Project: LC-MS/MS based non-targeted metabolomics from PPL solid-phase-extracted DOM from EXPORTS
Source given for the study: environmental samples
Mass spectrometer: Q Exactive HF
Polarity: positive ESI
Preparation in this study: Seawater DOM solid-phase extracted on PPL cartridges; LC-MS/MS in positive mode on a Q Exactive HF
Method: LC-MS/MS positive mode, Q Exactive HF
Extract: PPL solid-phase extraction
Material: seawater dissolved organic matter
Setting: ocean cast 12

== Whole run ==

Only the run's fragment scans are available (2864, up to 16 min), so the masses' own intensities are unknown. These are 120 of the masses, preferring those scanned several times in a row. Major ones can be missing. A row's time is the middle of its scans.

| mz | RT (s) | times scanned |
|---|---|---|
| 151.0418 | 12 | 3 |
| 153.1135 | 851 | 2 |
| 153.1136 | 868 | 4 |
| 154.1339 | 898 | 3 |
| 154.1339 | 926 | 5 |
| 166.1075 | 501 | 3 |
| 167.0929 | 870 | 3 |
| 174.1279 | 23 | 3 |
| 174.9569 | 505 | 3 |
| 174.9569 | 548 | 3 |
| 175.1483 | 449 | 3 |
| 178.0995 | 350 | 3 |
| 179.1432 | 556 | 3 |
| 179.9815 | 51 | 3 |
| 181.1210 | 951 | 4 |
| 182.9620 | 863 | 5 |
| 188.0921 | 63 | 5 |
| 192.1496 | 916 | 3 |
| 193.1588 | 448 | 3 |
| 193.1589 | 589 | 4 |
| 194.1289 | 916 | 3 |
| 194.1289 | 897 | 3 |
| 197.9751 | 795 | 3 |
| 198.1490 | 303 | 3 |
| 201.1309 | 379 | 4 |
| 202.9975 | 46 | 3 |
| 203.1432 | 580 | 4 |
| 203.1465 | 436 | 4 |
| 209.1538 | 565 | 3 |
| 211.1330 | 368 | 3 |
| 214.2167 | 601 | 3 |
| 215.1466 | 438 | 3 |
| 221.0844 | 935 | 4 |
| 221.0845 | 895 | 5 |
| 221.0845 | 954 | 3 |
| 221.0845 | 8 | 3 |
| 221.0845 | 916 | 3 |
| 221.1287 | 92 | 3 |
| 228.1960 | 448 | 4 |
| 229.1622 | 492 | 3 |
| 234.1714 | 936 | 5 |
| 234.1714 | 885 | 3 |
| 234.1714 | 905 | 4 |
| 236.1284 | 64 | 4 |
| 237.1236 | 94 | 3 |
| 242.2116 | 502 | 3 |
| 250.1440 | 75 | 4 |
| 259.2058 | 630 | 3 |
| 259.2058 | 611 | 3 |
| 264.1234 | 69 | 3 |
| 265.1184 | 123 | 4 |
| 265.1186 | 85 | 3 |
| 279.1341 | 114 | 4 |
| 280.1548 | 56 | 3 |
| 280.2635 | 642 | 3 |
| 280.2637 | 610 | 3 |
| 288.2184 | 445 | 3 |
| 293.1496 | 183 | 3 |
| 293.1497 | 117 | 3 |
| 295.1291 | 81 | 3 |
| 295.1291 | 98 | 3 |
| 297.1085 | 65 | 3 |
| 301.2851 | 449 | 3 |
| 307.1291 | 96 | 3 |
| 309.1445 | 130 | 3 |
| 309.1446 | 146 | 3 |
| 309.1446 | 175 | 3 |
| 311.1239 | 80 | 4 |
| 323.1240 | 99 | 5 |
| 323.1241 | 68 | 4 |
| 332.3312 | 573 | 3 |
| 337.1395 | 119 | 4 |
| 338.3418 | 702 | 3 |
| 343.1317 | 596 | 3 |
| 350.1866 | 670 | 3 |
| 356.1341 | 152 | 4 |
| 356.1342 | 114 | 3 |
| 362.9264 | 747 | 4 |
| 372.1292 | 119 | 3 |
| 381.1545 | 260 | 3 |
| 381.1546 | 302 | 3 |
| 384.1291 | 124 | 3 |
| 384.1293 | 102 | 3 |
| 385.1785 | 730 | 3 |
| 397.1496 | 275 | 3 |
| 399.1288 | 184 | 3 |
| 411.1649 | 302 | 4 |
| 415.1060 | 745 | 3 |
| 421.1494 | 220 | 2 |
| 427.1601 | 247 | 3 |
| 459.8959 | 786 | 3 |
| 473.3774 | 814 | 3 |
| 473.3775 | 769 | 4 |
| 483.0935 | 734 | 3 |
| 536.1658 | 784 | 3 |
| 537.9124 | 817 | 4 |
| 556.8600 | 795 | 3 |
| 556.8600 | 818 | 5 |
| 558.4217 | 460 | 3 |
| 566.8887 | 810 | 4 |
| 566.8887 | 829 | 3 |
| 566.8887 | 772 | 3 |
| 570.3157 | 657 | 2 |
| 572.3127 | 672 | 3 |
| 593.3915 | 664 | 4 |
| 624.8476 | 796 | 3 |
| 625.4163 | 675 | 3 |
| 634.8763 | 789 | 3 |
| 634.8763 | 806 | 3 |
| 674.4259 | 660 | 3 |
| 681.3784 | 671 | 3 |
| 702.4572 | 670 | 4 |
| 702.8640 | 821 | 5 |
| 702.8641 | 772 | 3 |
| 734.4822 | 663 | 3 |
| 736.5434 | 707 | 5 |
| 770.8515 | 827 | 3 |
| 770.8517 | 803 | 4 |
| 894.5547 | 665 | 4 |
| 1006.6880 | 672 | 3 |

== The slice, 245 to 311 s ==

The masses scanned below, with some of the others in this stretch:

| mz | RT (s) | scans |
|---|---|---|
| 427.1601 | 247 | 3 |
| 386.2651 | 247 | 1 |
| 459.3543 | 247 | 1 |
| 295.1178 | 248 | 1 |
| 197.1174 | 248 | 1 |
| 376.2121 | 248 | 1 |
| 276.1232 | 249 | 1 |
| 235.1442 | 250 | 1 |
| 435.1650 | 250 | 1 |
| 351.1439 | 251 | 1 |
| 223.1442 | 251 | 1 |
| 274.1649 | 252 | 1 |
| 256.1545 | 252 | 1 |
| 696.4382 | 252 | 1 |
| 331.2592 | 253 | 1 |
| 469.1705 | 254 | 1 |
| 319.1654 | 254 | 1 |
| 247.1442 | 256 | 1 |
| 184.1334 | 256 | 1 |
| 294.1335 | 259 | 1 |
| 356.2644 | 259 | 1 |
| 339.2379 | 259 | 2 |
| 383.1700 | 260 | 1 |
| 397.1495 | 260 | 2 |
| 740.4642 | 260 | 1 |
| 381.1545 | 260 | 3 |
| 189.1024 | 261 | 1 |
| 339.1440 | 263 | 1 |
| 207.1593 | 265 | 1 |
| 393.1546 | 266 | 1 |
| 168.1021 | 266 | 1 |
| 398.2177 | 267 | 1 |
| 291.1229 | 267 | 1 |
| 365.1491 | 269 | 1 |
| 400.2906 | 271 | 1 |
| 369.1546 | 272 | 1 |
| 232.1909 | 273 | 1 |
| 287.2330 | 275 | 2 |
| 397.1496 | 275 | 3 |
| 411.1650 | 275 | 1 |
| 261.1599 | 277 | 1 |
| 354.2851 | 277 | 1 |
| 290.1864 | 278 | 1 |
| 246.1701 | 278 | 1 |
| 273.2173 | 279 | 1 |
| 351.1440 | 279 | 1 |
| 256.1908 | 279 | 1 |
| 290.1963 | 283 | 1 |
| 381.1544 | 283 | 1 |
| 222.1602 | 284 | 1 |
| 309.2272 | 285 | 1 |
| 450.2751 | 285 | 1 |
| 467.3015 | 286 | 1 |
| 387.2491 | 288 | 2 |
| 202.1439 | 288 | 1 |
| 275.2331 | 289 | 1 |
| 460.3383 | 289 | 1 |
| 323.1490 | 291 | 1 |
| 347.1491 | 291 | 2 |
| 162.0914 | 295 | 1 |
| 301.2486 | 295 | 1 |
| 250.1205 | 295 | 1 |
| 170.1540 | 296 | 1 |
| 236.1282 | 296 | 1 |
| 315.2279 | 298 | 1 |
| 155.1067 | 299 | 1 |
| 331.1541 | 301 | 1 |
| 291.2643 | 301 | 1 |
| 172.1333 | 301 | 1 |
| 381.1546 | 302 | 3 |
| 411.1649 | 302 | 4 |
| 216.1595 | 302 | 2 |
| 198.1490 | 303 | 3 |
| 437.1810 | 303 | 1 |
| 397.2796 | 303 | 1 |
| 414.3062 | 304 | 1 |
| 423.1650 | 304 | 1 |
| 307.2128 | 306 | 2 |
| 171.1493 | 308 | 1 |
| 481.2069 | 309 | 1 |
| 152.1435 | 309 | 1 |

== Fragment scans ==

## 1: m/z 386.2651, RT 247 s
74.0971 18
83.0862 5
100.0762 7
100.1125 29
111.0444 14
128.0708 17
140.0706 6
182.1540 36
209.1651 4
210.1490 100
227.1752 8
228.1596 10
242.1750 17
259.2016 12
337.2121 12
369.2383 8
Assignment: Likely formula C19H35N3O5 ([M+H]+, ion C19H36N3O5+). Estimated probability 0.92.
Peak formulas, by exact mass: 259.2016 C13H27N2O3+ | 242.1750 C13H24NO3+ | 228.1596 C12H22NO3+ | 210.1490 C12H20NO2+ | 182.1540 C11H20NO+ | 140.0706 C7H10NO2+ | 128.0708 C6H10NO2+ | 111.0444 C6H7O2+ | 100.1125 C6H14N+ | 100.0762 C5H10NO+ | 83.0862 C6H11+ | 74.0971 C4H12N+

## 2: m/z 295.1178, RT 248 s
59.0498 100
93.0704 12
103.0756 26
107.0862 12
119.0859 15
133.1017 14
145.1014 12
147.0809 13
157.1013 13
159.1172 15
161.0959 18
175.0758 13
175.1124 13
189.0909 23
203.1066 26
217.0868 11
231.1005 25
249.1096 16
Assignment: Likely formula C15H18O6 ([M+H]+, ion C15H19O6+). Estimated probability 0.94.
Peak formulas, by exact mass: 217.0868 C13H13O3+ | 203.1066 C13H15O2+ | 189.0909 C12H13O2+ | 175.1124 C12H15O+ | 175.0758 C11H11O2+ | 161.0959 C11H13O+ | 159.1172 C12H15+ | 157.1013 C12H13+ | 147.0809 C10H11O+ | 145.1014 C11H13+ | 133.1017 C10H13+ | 119.0859 C9H11+ | 107.0862 C8H11+ | 103.0756 C5H11O2+ | 93.0704 C7H9+ | 59.0498 C3H7O+
Structure candidates for C15H18O6 [M+H]+, most likely first: Merrilactone A, CC12OC3C4(C)C(=O)OCC4(C)C4(CC1O)OC(=O)CC324: 0.10 | something else: 0.90

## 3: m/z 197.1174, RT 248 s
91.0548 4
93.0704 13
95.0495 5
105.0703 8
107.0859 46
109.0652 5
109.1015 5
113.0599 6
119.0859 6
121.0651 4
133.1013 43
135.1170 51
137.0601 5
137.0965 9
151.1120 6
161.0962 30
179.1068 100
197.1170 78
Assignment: Neutral formula C11H16O3 ([M+H]+); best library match Loliolide, SMILES CC1(C)CC(O)CC2(C)OC(=O)C=C12.
Peak formulas, by exact mass: 197.1170 C11H17O3+ precursor | 179.1068 C11H15O2+ | 161.0962 C11H13O+ | 151.1120 C10H15O+ | 137.0965 C9H13O+ | 137.0601 C8H9O2+ | 135.1170 C10H15+ | 133.1013 C10H13+ | 121.0651 C8H9O+ | 119.0859 C9H11+ | 113.0599 C6H9O2+ | 109.1015 C8H13+ | 109.0652 C7H9O+ | 107.0859 C8H11+ | 105.0703 C8H9+ | 95.0495 C6H7O+ | 93.0704 C7H9+ | 91.0548 C7H7+

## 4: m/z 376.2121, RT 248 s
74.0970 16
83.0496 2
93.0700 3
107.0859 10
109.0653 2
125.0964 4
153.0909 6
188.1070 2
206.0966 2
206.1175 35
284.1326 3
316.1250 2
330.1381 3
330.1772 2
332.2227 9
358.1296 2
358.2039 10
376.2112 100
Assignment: Composition C21H30NO5+; not identified further. Estimated probability 0.97.
Peak formulas, by exact mass: 376.2112 C21H30NO5+ precursor | 332.2227 C20H30NO3+ | 206.1175 C12H16NO2+ | 206.0966 C15H12N+ | 188.1070 C12H14NO+ | 153.0909 C9H13O2+ | 125.0964 C8H13O+ | 109.0653 C7H9O+ | 107.0859 C8H11+ | 93.0700 C7H9+ | 83.0496 C5H7O+ | 74.0970 C4H12N+

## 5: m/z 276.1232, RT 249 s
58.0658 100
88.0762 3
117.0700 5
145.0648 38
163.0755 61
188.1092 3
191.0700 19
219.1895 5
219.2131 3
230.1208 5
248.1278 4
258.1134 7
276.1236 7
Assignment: Composition C15H18NO4+; not identified further. Estimated probability 1.00.
Peak formulas, by exact mass: 276.1236 C15H18NO4+ precursor | 258.1134 C15H16NO3+ | 191.0700 C11H11O3+ | 163.0755 C10H11O2+ | 145.0648 C10H9O+ | 117.0700 C9H9+ | 58.0658 C3H8N+

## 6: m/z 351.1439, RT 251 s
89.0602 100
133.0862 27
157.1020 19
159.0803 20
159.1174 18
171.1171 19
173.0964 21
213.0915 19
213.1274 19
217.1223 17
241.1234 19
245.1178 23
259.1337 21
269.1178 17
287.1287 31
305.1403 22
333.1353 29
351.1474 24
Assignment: Likely formula C18H22O7 ([M+H]+, ion C18H23O7+). Estimated probability 0.98.
Peak formulas, by exact mass: 351.1474 C18H23O7+ precursor | 333.1353 C18H21O6+ | 305.1403 C17H21O5+ | 287.1287 C17H19O4+ | 269.1178 C17H17O3+ | 259.1337 C16H19O3+ | 245.1178 C15H17O3+ | 241.1234 C16H17O2+ | 217.1223 C14H17O2+ | 213.1274 C15H17O+ | 213.0915 C14H13O2+ | 173.0964 C12H13O+ | 171.1171 C13H15+ | 159.1174 C12H15+ | 159.0803 C11H11O+ | 157.1020 C12H13+ | 133.0862 C6H13O3+ | 89.0602 C4H9O2+

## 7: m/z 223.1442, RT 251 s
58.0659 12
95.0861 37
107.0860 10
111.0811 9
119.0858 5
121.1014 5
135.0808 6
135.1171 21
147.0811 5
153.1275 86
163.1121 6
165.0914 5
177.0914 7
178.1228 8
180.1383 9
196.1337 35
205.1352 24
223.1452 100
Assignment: Composition C12H19N2O2+; not identified further. Estimated probability 0.94.
Peak formulas, by exact mass: 223.1452 C12H19N2O2+ precursor | 205.1352 C12H17N2O+ | 196.1337 C11H18NO2+ | 180.1383 C11H18NO+ | 178.1228 C11H16NO+ | 177.0914 C11H13O2+ | 165.0914 C10H13O2+ | 163.1121 C11H15O+ | 153.1275 C10H17O+ | 147.0811 C10H11O+ | 135.1171 C10H15+ | 135.0808 C9H11O+ | 121.1014 C9H13+ | 119.0858 C9H11+ | 111.0811 C7H11O+ | 107.0860 C8H11+ | 95.0861 C7H11+ | 58.0659 C3H8N+

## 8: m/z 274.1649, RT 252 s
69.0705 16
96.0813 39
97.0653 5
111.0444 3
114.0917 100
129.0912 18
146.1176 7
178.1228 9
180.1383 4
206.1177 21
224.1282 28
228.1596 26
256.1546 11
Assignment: [M+H]+ of C13H23NO5; best candidate, uncertain: 6-[(6-methoxy-6-oxohexyl)amino]-6-oxohexanoic acid, COC(=O)CCCCCNC(=O)CCCCC(=O)O. Estimated probability 0.67.
Peak formulas, by exact mass: 256.1546 C13H22NO4+ | 228.1596 C12H22NO3+ | 224.1282 C12H18NO3+ | 206.1177 C12H16NO2+ | 178.1228 C11H16NO+ | 146.1176 C7H16NO2+ | 129.0912 C7H13O2+ | 114.0917 C6H12NO+ | 97.0653 C6H9O+ | 96.0813 C6H10N+ | 69.0705 C5H9+
Structure candidates for C13H23NO5 [M+H]+, most likely first: 6-[(6-methoxy-6-oxohexyl)amino]-6-oxohexanoic acid, COC(=O)CCCCCNC(=O)CCCCC(=O)O: 0.67 | something else: 0.33

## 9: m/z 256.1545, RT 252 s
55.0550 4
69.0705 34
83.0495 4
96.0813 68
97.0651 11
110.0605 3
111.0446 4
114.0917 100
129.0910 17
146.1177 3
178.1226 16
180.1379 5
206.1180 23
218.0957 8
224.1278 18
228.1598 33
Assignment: Appears at about the same time as scan 8, and the two masses fit one molecule, C13H23NO5, as [M+H]+ there and [M+H-H2O]+ here. The ion is then C13H22NO4+.
Peak formulas, by exact mass: 228.1598 C12H22NO3+ | 206.1180 C12H16NO2+ | 178.1226 C11H16NO+ | 129.0910 C7H13O2+ | 114.0917 C6H12NO+ | 97.0651 C6H9O+ | 96.0813 C6H10N+ | 83.0495 C5H7O+ | 69.0705 C5H9+

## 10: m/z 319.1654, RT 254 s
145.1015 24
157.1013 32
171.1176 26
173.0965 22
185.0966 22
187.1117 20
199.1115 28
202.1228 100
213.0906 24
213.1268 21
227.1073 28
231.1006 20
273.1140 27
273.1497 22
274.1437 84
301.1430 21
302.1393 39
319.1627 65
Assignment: Precursor loses NH3 to 302.1393, CH3NO to 274.1437. Small ions: 171.1176 C13H15+, 157.1013 C12H13+, 145.1015 C11H13+.

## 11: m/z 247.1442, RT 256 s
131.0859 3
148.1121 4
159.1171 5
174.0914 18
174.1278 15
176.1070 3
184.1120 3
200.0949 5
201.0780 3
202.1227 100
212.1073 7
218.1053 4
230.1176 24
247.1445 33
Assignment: Composition C14H19N2O2+; not identified further. Estimated probability 1.00.
Peak formulas, by exact mass: 247.1445 C14H19N2O2+ precursor | 230.1176 C14H16NO2+ | 212.1073 C14H14NO+ | 202.1227 C13H16NO+ | 174.1278 C12H16N+ | 174.0914 C11H12NO+ | 159.1171 C12H15+

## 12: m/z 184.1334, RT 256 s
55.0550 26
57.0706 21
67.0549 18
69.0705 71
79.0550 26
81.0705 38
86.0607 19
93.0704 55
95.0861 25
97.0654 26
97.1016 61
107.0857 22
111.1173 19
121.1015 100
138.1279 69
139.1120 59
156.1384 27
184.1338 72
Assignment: Composition C10H18NO2+; not identified further. Estimated probability 1.00.
Peak formulas, by exact mass: 184.1338 C10H18NO2+ precursor | 156.1384 C9H18NO+ | 139.1120 C9H15O+ | 138.1279 C9H16N+ | 121.1015 C9H13+ | 111.1173 C8H15+ | 107.0857 C8H11+ | 97.1016 C7H13+ | 97.0654 C6H9O+ | 95.0861 C7H11+ | 93.0704 C7H9+ | 86.0607 C4H8NO+ | 81.0705 C6H9+ | 79.0550 C6H7+ | 69.0705 C5H9+ | 67.0549 C5H7+ | 57.0706 C4H9+ | 55.0550 C4H7+
Structure candidates, most likely first: azacycloundecane-2,11-dione, O=C1CCCCCCCCC(=O)N1 as [M+H]+: 0.06 | 10-amino-10-oxodecanoic acid, NC(=O)CCCCCCCCC(=O)O as [M+H-H2O]+: 0.05 | something else: 0.89

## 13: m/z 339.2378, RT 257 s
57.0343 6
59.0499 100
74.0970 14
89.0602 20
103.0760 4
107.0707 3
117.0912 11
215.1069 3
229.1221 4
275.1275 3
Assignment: Likely formula C16H34O7 ([M+H]+, ion C16H35O7+). Estimated probability 0.93.
Peak formulas, by exact mass: 117.0912 C6H13O2+ | 89.0602 C4H9O2+ | 59.0499 C3H7O+ | 57.0343 C3H5O+

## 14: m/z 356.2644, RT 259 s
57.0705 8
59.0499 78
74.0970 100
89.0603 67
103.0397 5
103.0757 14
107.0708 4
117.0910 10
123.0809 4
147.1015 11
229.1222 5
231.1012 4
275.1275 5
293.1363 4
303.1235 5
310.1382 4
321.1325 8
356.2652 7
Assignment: Comes out with scan 13, and the two masses fit one molecule, C16H34O7, as [M+H]+ there and [M+NH4]+ here. The ion is then C16H38NO7+.
Peak formulas, by exact mass: 356.2652 C16H38NO7+ precursor | 147.1015 C7H15O3+ | 117.0910 C6H13O2+ | 103.0757 C5H11O2+ | 103.0397 C4H7O3+ | 89.0603 C4H9O2+ | 59.0499 C3H7O+ | 57.0705 C4H9+

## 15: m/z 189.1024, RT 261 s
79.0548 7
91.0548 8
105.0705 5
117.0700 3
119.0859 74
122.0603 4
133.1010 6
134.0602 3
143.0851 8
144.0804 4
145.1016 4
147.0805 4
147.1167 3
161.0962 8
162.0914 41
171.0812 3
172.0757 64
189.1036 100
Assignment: Composition C11H13N2O+; not identified further. Estimated probability 0.95.
Peak formulas, by exact mass: 189.1036 C11H13N2O+ precursor | 172.0757 C11H10NO+ | 162.0914 C10H12NO+ | 147.0805 C10H11O+ | 144.0804 C10H10N+ | 134.0602 C8H8NO+ | 133.1010 C10H13+ | 122.0603 C7H8NO+ | 119.0859 C9H11+ | 117.0700 C9H9+ | 105.0705 C8H9+ | 91.0548 C7H7+ | 79.0548 C6H7+

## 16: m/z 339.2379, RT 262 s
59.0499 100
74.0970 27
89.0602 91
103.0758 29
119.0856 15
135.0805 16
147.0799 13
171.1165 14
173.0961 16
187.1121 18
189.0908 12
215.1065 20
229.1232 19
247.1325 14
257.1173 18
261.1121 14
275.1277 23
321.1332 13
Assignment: Likely formula C16H34O7 ([M+H]+, ion C16H35O7+). Estimated probability 0.92.
Peak formulas, by exact mass: 173.0961 C12H13O+ | 171.1165 C13H15+ | 135.0805 C9H11O+ | 119.0856 C9H11+ | 103.0758 C5H11O2+ | 89.0602 C4H9O2+ | 59.0499 C3H7O+

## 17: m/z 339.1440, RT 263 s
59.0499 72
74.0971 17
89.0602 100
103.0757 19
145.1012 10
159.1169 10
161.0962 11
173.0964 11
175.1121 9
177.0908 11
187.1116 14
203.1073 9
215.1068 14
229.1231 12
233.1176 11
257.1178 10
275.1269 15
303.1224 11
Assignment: Likely formula C17H22O7 ([M+H]+, ion C17H23O7+). Estimated probability 0.93.
Peak formulas, by exact mass: 257.1178 C16H17O3+ | 233.1176 C14H17O3+ | 229.1231 C15H17O2+ | 215.1068 C14H15O2+ | 203.1073 C13H15O2+ | 187.1116 C13H15O+ | 177.0908 C11H13O2+ | 175.1121 C12H15O+ | 173.0964 C12H13O+ | 161.0962 C11H13O+ | 159.1169 C12H15+ | 145.1012 C11H13+ | 103.0757 C5H11O2+ | 89.0602 C4H9O2+ | 59.0499 C3H7O+

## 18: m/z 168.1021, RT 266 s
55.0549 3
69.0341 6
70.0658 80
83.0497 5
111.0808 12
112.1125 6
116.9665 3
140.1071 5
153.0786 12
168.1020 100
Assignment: Composition C9H14NO2+; not identified further. Estimated probability 0.99.
Peak formulas, by exact mass: 168.1020 C9H14NO2+ precursor | 153.0786 C8H11NO2+• | 140.1071 C8H14NO+ | 112.1125 C7H14N+ | 111.0808 C7H11O+ | 83.0497 C5H7O+ | 70.0658 C4H8N+ | 69.0341 C4H5O+

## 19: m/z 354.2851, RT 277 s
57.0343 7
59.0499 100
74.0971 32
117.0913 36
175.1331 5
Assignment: Composition C17H40NO6+; not identified further. Estimated probability 0.91.
Peak formulas, by exact mass: 175.1331 C9H19O3+ | 117.0913 C6H13O2+ | 59.0499 C3H7O+ | 57.0343 C3H5O+

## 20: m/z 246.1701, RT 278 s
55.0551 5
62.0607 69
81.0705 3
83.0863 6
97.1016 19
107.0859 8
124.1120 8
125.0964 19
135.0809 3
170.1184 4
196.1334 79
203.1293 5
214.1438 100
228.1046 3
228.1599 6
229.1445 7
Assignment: Composition C12H24NO4+; not identified further. Estimated probability 1.00.
Peak formulas, by exact mass: 229.1445 C12H21O4+ | 228.1599 C12H22NO3+ | 214.1438 C11H20NO3+ | 203.1293 C10H19O4+ | 196.1334 C11H18NO2+ | 170.1184 C9H16NO2+ | 125.0964 C8H13O+ | 124.1120 C8H14N+ | 107.0859 C8H11+ | 97.1016 C7H13+ | 83.0863 C6H11+ | 62.0607 C2H8NO+ | 55.0551 C4H7+

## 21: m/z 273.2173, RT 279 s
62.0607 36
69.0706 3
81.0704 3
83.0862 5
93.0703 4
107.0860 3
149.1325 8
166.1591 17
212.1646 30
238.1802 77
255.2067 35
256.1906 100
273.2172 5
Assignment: Likely formula C14H28N2O3 ([M+H]+, ion C14H29N2O3+). Estimated probability 0.95.
Peak formulas, by exact mass: 273.2172 C14H29N2O3+ precursor | 255.2067 C14H27N2O2+ | 238.1802 C14H24NO2+ | 212.1646 C12H22NO2+ | 166.1591 C11H20N+ | 149.1325 C11H17+ | 83.0862 C6H11+ | 62.0607 C2H8NO+
Structure candidates for C14H28N2O3 [M+H]+, most likely first: N'-(2-hydroxyethyl)dodecanediamide, NC(=O)CCCCCCCCCCC(=O)NCCO: 0.29 | something else: 0.71

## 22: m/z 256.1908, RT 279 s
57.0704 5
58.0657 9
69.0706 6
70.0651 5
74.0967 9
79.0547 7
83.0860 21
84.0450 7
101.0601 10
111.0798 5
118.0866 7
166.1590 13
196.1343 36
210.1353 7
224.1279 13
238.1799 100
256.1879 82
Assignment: Elutes with scan 21, and the two masses fit one molecule, C14H28N2O3, as [M+H]+ there and [M+H-NH3]+ here. From this scan alone: Precursor loses H2O to 238.1799. Small ions: 118.0866 C5H12NO2+, 101.0601 C5H9O2+, 84.0450 C4H6NO+, 83.0860 C6H11+, 79.0547 C6H7+, 74.0967 C4H12N+, 70.0651 C4H8N+, 69.0706 C5H9+, 58.0657 C3H8N+, 57.0704 C4H9+.

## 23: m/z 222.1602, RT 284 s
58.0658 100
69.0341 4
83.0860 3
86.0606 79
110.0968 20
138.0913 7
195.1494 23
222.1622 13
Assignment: Composition C12H20N3O+; not identified further. Estimated probability 0.96.
Peak formulas, by exact mass: 222.1622 C12H20N3O+ precursor | 195.1494 C11H19N2O+ | 138.0913 C8H12NO+ | 110.0968 C7H12N+ | 86.0606 C4H8NO+ | 58.0658 C3H8N+

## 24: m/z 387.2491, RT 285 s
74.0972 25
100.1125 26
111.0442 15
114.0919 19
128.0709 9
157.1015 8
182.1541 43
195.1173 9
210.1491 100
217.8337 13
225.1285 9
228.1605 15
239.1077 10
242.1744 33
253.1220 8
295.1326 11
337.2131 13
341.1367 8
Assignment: Likely formula C19H34N2O6 ([M+H]+, ion C19H35N2O6+). Estimated probability 0.94.
Peak formulas, by exact mass: 337.2131 C18H29N2O4+ | 228.1605 C12H22NO3+ | 225.1285 C16H17O+ | 210.1491 C12H20NO2+ | 195.1173 C15H15+ | 182.1541 C11H20NO+ | 157.1015 C12H13+ | 128.0709 C6H10NO2+ | 114.0919 C6H12NO+ | 111.0442 C6H7O2+ | 100.1125 C6H14N+ | 74.0972 C4H12N+

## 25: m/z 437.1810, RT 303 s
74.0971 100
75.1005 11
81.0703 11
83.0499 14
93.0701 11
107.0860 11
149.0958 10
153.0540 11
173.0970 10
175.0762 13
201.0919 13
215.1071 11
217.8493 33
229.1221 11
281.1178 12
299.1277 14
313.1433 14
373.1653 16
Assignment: Ion formula probably C22H29O9+.

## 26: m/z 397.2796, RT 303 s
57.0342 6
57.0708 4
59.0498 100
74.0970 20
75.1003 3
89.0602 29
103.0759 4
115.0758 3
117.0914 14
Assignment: Likely formula C19H40O8 ([M+H]+, ion C19H41O8+). Estimated probability 0.81.
Peak formulas, by exact mass: 117.0914 C6H13O2+ | 89.0602 C4H9O2+ | 59.0498 C3H7O+ | 57.0342 C3H5O+

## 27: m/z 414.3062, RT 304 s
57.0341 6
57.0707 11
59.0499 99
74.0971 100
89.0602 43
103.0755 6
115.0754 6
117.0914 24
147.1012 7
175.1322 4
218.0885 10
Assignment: Appears at about the same time as scan 26, and together they fit one molecule, C19H40O8, as [M+H]+ there and [M+NH4]+ here. So this ion is probably C19H44NO8+.
Peak formulas, by exact mass: 147.1012 C7H15O3+ | 117.0914 C6H13O2+ | 115.0754 C6H11O2+ | 103.0755 C5H11O2+ | 89.0602 C4H9O2+ | 59.0499 C3H7O+ | 57.0707 C4H9+ | 57.0341 C3H5O+

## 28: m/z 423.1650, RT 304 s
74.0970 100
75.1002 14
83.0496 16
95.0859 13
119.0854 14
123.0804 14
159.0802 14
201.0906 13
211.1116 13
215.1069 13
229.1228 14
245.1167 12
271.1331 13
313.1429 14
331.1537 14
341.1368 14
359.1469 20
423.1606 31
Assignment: Composition C21H27O9+; not identified further. This scan alone may not settle the call.

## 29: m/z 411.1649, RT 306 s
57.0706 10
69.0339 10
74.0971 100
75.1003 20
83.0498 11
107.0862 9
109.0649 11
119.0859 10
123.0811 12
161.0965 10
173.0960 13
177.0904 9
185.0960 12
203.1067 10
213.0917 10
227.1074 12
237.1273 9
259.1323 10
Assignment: Likely formula C20H26O9 ([M+H]+, ion C20H27O9+). Some main peaks are unassigned, so the spectrum may be mixed.

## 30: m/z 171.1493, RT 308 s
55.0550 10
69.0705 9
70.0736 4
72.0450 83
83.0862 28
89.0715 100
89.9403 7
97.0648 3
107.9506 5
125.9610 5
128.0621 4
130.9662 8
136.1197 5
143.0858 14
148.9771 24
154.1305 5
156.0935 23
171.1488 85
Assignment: [M+H]+ of C9H18N2O; best candidate, uncertain: 3-Cyclohexyl-1,1-dimethylurea, CN(C)C(=O)NC1CCCCC1. Estimated probability 0.54.
Peak formulas, by exact mass: 171.1488 C9H19N2O+ precursor | 89.0715 C3H9N2O+ | 83.0862 C6H11+ | 72.0450 C3H6NO+ | 69.0705 C5H9+ | 55.0550 C4H7+
Structure candidates for C9H18N2O [M+H]+, most likely first: 3-Cyclohexyl-1,1-dimethylurea, CN(C)C(=O)NC1CCCCC1: 0.54 | something else: 0.46

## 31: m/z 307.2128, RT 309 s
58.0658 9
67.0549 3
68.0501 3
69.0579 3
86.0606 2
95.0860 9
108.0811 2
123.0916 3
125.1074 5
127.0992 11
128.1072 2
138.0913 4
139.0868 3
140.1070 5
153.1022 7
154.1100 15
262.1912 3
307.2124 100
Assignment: The ion at 154.1100 would be the monomer if this is a proton-bound dimer. Precursor loses CH3NO to 262.1912. Small ions: 139.0868 C7H11N2O+, 128.1072 C7H14NO+, 125.1074 C7H13N2+, 108.0811 C7H10N+, 95.0860 C7H11+, 86.0606 C4H8NO+, 68.0501 C4H6N+, 67.0549 C5H7+, 58.0658 C3H8N+.

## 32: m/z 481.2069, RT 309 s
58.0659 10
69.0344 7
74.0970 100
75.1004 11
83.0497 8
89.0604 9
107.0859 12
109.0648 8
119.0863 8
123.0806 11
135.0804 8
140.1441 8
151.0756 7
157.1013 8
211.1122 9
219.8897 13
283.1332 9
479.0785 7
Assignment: Ion formula probably C24H33O10+. Another ion of the same compound would help confirm this. Some main peaks are unassigned, so the spectrum may be mixed.

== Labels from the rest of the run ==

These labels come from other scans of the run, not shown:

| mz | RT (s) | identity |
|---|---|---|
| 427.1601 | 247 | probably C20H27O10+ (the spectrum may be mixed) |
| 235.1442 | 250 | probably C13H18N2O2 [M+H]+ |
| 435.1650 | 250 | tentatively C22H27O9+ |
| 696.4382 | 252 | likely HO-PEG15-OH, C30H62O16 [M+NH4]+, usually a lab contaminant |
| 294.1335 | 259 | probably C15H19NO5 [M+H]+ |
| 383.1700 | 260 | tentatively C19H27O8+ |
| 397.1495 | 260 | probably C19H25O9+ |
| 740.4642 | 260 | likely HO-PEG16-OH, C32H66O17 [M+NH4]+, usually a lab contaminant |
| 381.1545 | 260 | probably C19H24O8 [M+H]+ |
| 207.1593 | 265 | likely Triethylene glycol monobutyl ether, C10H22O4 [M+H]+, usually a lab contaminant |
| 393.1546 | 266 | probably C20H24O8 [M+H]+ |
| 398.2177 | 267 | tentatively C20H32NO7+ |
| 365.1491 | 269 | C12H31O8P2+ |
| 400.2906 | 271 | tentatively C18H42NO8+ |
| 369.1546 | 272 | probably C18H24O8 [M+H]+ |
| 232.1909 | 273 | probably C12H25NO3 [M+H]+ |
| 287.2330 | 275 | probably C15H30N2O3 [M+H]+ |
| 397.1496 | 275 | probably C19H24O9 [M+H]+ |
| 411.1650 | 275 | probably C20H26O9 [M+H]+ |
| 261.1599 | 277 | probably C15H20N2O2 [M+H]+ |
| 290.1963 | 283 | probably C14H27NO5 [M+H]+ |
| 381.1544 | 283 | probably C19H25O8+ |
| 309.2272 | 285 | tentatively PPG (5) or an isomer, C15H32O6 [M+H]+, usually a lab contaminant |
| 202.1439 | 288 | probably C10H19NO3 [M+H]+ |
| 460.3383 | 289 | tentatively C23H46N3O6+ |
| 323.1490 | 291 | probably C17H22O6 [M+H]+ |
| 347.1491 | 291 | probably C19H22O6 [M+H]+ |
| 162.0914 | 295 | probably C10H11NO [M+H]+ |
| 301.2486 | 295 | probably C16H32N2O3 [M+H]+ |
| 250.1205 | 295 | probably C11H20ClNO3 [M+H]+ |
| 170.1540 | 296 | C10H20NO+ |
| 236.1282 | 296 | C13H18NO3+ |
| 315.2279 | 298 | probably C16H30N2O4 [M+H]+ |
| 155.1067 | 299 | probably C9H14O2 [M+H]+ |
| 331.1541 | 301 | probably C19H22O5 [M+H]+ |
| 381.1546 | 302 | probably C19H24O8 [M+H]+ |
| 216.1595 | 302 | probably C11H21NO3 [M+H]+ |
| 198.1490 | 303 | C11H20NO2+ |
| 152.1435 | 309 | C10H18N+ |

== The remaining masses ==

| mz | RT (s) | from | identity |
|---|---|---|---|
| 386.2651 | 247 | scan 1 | probably C19H35N3O5 [M+H]+ |
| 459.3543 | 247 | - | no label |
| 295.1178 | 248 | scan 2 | probably C15H18O6 [M+H]+ |
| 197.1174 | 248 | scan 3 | putatively Loliolide, C11H16O3 [M+H]+ |
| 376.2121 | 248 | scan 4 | C21H30NO5+ |
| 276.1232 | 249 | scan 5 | C15H18NO4+ |
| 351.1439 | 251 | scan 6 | probably C18H22O7 [M+H]+ |
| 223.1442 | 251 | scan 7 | C12H19N2O2+ |
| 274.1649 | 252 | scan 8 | tentatively 6-[(6-methoxy-6-oxohexyl)amino]-6-oxohexanoic acid, C13H23NO5 [M+H]+, usually a lab contaminant |
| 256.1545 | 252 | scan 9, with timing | probably [M+H-H2O]+ of the molecule that gives 274.1649 (C13H23NO5), usually a lab contaminant |
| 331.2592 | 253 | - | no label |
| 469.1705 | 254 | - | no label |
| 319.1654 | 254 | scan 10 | no label |
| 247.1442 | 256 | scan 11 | C14H19N2O2+ |
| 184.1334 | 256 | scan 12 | C10H18NO2+ |
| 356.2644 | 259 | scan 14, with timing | probably [M+NH4]+ of the molecule that gives 339.2379 (C16H34O7) |
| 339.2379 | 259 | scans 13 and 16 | probably C16H34O7 [M+H]+ |
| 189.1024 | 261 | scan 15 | C11H13N2O+ |
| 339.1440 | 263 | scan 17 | probably C17H22O7 [M+H]+ |
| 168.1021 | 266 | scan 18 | C9H14NO2+ |
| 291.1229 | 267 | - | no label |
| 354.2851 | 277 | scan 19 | C17H40NO6+ |
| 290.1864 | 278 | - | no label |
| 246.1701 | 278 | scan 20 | C12H24NO4+ |
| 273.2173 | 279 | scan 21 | probably C14H28N2O3 [M+H]+ |
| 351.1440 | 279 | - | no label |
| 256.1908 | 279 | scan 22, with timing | probably [M+H-NH3]+ of the molecule that gives 273.2173 (C14H28N2O3) |
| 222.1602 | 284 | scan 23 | C12H20N3O+ |
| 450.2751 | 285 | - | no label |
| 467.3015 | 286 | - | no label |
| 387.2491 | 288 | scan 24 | probably C19H34N2O6 [M+H]+ |
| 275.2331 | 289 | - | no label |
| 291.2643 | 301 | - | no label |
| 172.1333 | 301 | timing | probably [M+NH4]+ of the molecule that gives 155.1067 (C9H14O2) |
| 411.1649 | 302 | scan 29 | probably C20H26O9 [M+H]+ (the spectrum may be mixed) |
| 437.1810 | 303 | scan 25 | tentatively C22H29O9+ |
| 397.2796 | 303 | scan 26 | probably C19H40O8 [M+H]+ |
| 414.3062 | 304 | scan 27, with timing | probably [M+NH4]+ of the molecule that gives 397.2796 (C19H40O8) |
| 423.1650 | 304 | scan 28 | probably C21H27O9+ |
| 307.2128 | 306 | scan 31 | no label |
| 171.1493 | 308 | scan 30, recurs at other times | tentatively 3-Cyclohexyl-1,1-dimethylurea, C9H18N2O [M+H]+ (perhaps background, or a peak's tail) |
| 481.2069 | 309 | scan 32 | tentatively C24H33O10+ (the spectrum may be mixed) |

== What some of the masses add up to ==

- At 252 s, 2 masses probably come from one molecule, tentatively 6-[(6-methoxy-6-oxohexyl)amino]-6-oxohexanoic acid (C13H23NO5), usually a lab contaminant: 274.1649 [M+H]+ and 256.1545 [M+H-H2O]+.
- At 259 s, 2 masses probably come from one molecule, C16H34O7: 339.2379 [M+H]+ and 356.2644 [M+NH4]+.
- At 279 s, 2 masses probably come from one molecule, C14H28N2O3: 273.2173 [M+H]+ and 256.1908 [M+H-NH3]+.
- At 299 s, 2 masses probably come from one molecule, C9H14O2: 155.1067 [M+H]+ and 172.1333 [M+NH4]+.
- At 303 s, 2 masses probably come from one molecule, C19H40O8: 397.2796 [M+H]+ and 414.3062 [M+NH4]+.